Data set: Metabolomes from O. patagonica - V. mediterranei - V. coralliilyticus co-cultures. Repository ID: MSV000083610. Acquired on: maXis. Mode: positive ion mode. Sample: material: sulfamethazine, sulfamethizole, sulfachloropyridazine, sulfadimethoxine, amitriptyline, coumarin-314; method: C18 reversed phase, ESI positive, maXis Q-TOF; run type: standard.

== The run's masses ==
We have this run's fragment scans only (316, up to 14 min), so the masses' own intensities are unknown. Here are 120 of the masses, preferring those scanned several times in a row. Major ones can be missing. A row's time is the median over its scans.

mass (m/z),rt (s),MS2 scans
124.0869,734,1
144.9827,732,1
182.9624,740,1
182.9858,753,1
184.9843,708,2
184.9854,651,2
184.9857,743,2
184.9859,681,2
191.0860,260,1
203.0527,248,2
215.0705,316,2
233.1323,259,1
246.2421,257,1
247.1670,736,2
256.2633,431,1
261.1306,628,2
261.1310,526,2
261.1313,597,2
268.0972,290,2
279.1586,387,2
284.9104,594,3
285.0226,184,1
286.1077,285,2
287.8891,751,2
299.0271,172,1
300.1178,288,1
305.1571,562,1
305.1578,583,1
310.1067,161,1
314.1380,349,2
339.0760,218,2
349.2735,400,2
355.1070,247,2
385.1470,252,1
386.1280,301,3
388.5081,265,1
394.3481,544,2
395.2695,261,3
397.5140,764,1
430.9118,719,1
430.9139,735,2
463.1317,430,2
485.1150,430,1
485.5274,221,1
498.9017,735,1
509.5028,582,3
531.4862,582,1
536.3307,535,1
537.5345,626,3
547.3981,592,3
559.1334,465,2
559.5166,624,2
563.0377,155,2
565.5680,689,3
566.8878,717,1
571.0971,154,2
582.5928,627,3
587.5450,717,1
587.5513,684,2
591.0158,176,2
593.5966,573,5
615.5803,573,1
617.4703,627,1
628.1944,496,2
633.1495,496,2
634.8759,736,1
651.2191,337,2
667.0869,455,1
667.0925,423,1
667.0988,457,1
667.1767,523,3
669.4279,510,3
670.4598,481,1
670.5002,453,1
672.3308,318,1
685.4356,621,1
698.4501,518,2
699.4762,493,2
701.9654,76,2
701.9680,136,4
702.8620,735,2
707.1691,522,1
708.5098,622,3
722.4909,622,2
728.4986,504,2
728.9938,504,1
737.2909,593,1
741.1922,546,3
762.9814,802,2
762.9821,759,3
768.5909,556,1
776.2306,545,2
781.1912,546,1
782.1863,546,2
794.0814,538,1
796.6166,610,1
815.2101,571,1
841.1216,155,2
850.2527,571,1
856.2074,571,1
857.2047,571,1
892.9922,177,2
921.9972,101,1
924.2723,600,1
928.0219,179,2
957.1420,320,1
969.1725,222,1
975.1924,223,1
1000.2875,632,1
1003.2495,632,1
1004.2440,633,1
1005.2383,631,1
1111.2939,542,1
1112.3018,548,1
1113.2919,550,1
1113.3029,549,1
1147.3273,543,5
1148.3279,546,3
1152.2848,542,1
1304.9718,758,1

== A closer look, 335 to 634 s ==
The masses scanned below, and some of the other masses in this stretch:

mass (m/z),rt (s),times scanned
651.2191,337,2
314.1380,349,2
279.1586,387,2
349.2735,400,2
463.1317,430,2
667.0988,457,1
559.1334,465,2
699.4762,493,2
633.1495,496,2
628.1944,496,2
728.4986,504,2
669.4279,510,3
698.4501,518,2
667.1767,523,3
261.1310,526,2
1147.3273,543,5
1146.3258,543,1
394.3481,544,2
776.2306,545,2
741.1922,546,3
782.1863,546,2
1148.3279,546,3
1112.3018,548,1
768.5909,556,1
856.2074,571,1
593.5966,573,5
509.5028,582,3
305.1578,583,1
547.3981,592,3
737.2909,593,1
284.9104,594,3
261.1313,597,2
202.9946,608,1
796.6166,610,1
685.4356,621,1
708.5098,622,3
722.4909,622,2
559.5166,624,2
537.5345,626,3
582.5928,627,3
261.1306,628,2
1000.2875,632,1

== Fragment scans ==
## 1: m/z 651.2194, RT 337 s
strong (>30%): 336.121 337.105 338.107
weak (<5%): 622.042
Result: [2M+Na]+ of C18H18O5, probably Diethylene glycol dibenzoate, O=C(OCCOCCOC(=O)c1ccccc1)c1ccccc1. Another ion of the same compound would help confirm this.

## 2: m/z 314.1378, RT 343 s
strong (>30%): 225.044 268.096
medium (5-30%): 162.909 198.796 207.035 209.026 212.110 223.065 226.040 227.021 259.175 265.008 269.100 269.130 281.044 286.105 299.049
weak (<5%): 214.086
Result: [M+H]+ of C18H19NO4, probably Coumarin 314, CCOC(=O)c1cc2cc3c4c(c2oc1=O)CCCN4CCC3. Some main peaks are unassigned, so the spectrum may be mixed.

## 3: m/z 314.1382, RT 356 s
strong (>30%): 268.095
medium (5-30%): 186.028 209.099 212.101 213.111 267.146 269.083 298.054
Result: [M+H]+ of C18H19NO4; best candidate, uncertain: Coumarin 314, CCOC(=O)c1cc2cc3c4c(c2oc1=O)CCCN4CCC3.
Ranked candidates for C18H19NO4 [M+H]+: Coumarin 314, CCOC(=O)c1cc2cc3c4c(c2oc1=O)CCCN4CCC3 (0.69); not listed (0.31)
Assigned peaks: 269.083 = C16H13O4+ (loss of C2H7N); 268.095 = C16H14NO3+ (loss of C2H6O)

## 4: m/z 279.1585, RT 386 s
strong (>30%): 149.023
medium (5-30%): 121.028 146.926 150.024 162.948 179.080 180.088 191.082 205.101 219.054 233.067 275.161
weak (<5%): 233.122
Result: C16H23O4+; most likely C16H22O4 as [M+H]+. No structure assigned. Likely class: Benzene and substituted derivatives.
Assigned peaks: 149.023 = C8H5O3+; 121.028 = C7H5O2+

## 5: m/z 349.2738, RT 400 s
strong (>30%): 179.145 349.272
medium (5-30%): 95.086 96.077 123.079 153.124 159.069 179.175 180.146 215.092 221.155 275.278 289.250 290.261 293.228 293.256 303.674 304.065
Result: Ion formula probably C22H37O3+.
Ranked candidates for C22H36O3 [M+H]+: 12,15-Epoxy-13,14-dimethyleicosa-10,12,14-trienoic acid, CCCCCc1oc(C=CCCCCCCCCC(=O)O)c(C)c1C (0.17); CCC1C2CC(C(=O)OC(C)(CC)C3CCC(=O)CC3)C(C2)C1CC (0.10); CCC(C)(OC(=O)C1CC2CC1C(C(C)C)C2C)C1CCC(=O)CC1 (0.06); not listed (0.67)
Assigned peaks: 349.272 = C22H37O3+ precursor; 221.155 = C14H21O2+; 179.145 = C12H19O+; 95.086 = C7H11+

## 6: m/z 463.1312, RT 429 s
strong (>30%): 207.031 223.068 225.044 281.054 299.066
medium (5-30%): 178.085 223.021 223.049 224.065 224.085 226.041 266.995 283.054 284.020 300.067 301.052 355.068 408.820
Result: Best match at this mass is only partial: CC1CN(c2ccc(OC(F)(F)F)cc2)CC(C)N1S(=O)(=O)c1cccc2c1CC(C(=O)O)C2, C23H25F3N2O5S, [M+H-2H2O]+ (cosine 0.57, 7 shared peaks).

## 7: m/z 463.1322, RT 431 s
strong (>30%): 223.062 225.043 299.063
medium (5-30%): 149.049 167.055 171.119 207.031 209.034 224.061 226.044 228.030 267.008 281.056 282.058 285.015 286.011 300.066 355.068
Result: Reads as siloxane background ion.

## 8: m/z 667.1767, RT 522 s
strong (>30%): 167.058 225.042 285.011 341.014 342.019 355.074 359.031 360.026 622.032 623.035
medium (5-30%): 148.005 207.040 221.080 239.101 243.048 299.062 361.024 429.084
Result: Reads as siloxane background ion. A better scan would help confirm this.

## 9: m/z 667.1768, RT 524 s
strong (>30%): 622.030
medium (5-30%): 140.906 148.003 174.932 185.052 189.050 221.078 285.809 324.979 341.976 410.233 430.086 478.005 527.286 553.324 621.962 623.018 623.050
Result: Reads as siloxane background ion. A better scan would help confirm this.

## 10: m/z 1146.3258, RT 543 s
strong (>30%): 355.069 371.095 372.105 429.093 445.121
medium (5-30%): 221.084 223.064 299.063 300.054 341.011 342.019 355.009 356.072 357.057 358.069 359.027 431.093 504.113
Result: Reads as siloxane background ion. A better scan would help confirm this.

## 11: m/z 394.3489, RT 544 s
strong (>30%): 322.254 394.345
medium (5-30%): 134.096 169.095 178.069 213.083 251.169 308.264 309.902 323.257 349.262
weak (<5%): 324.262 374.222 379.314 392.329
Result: [M+H]+ of C28H43N; a weak lead is DODPA, CC(C)(C)CC(C)(C)c1ccc(Nc2ccc(C(C)(C)CC(C)(C)C)cc2)cc1 or something close to it.

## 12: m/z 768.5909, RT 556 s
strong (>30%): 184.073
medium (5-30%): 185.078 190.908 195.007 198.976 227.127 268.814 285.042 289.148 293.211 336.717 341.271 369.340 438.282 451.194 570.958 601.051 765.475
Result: Lipid: PC O-36:4 (C44H82NO7P, [M+H]+). Sum composition; the individual chains are not resolved.
Assigned peaks: 341.271 = C20H37O4+; 293.211 = C18H29O3+; 227.127 = C12H19O4+; 184.073 = C5H15NO4P+

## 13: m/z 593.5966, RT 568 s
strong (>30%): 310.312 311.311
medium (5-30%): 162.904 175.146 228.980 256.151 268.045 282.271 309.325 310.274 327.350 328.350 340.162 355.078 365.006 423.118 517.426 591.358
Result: C38H77N2O2+; most likely C38H76N2O2 as [M+H]+. No structure assigned.
Ranked candidates for C38H76N2O2 [M+H]+: CCCCCCCCCCCCCCCCCC(=O)NCCNC(=O)CCCCCCCCCCCCCCCCC (0.38); CC(C)CCCCCCCCCCCCCCC(=O)NCCNC(=O)CCCCCCCCCCCCCCC(C)C (0.10); not listed (0.52)
Assigned peaks: 310.312 = C20H40NO+; 310.274 = C19H36NO2+; 309.325 = C20H41N2+; 175.146 = C8H19N2O2+

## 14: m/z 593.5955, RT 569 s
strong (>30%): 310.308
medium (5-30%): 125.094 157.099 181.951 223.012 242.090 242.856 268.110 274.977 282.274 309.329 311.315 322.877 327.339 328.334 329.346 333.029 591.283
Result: C38H77N2O2+; most likely C38H76N2O2 as [M+H]+. No structure assigned.

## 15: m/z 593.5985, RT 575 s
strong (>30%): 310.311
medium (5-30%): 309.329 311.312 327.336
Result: [M+H]+ of C38H76N2O2; probably CCCCCCCCCCCCCCCCCC(=O)NCCNC(=O)CCCCCCCCCCCCCCCCC or a near isomer. Likely class: Fatty Acyls.
Assigned peaks: 327.336 = C20H43N2O+; 310.311 = C20H40NO+; 309.329 = C20H41N2+

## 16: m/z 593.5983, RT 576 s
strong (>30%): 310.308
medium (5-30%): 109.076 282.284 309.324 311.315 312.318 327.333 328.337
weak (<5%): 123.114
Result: C38H77N2O2+; most likely C38H76N2O2 as [M+H]+. No structure assigned. A better scan would help confirm this.
Ranked candidates for C38H76N2O2 [M+H]+: CCCCCCCCCCCCCCCCCC(=O)NCCNC(=O)CCCCCCCCCCCCCCCCC (0.36); CC(C)CCCCCCCCCCCCCCC(=O)NCCNC(=O)CCCCCCCCCCCCCCC(C)C (0.05); not listed (0.59)
Assigned peaks: 310.308 = C20H40NO+; 109.076 = C6H9N2+

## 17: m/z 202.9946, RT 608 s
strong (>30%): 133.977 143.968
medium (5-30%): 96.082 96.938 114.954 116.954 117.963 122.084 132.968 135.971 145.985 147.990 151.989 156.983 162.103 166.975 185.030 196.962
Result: Neutral losses: 2 H2O to 166.975.

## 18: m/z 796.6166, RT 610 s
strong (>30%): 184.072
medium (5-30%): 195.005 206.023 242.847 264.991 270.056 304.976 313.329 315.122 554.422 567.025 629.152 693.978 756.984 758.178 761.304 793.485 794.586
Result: Level 3: PC O-38:4 | C46H86NO7P | [M+H]+.
Assigned peaks: 554.422 = C28H61NO7P+; 195.005 = C5H8O6P+

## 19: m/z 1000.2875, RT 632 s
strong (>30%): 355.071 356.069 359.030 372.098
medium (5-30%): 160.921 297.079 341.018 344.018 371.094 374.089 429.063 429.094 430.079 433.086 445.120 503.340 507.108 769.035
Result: Reads as siloxane background ion. A better scan would help confirm this.

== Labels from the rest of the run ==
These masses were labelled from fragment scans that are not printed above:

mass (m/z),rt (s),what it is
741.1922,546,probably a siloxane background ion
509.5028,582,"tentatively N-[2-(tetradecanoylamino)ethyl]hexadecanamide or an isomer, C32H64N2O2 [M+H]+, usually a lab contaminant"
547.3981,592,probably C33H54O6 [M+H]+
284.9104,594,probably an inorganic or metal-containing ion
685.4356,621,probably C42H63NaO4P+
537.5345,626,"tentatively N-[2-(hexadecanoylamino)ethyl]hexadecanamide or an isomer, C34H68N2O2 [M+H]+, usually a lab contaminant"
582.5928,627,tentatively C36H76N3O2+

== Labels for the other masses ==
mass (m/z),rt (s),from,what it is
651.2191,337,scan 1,"likely Diethylene glycol dibenzoate, C18H18O5 [2M+Na]+, usually a lab contaminant"
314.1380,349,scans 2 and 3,"likely Coumarin 314, C18H19NO4 [M+H]+ (the spectrum may be mixed), usually a lab contaminant"
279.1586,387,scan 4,probably C16H22O4 [M+H]+
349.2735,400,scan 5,tentatively C22H37O3+
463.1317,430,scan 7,probably a siloxane background ion
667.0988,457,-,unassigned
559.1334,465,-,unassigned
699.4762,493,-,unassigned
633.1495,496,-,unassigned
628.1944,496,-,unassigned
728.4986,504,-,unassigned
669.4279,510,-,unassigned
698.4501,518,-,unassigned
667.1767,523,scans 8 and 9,probably a siloxane background ion
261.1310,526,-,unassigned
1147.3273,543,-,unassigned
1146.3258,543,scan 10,probably a siloxane background ion
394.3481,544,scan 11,"tentatively DODPA or an isomer, C28H43N [M+H]+, usually a lab contaminant"
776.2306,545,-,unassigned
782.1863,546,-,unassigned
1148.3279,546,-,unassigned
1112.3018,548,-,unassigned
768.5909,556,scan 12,"PC O-36:4, C44H82NO7P [M+H]+"
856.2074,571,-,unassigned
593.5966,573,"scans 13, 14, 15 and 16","likely CCCCCCCCCCCCCCCCCC(=O)NCCNC(=O)CCCCCCCCCCCCCCCCC or an isomer, C38H76N2O2 [M+H]+, usually a lab contaminant"
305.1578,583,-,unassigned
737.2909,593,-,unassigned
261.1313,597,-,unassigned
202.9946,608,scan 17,unassigned
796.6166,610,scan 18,"PC O-38:4, C46H86NO7P [M+H]+"
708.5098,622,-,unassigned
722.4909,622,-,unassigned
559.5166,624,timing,"probably [M+Na]+ of the molecule that gives 537.5345 (tentatively N-[2-(hexadecanoylamino)ethyl]hexadecanamide or an isomer), usually a lab contaminant"
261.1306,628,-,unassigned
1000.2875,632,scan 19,probably a siloxane background ion

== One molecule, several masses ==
- At 626 s, 2 masses probably come from one molecule, tentatively N-[2-(hexadecanoylamino)ethyl]hexadecanamide or an isomer (C34H68N2O2), usually a lab contaminant: 537.5345 [M+H]+ and 559.5166 [M+Na]+.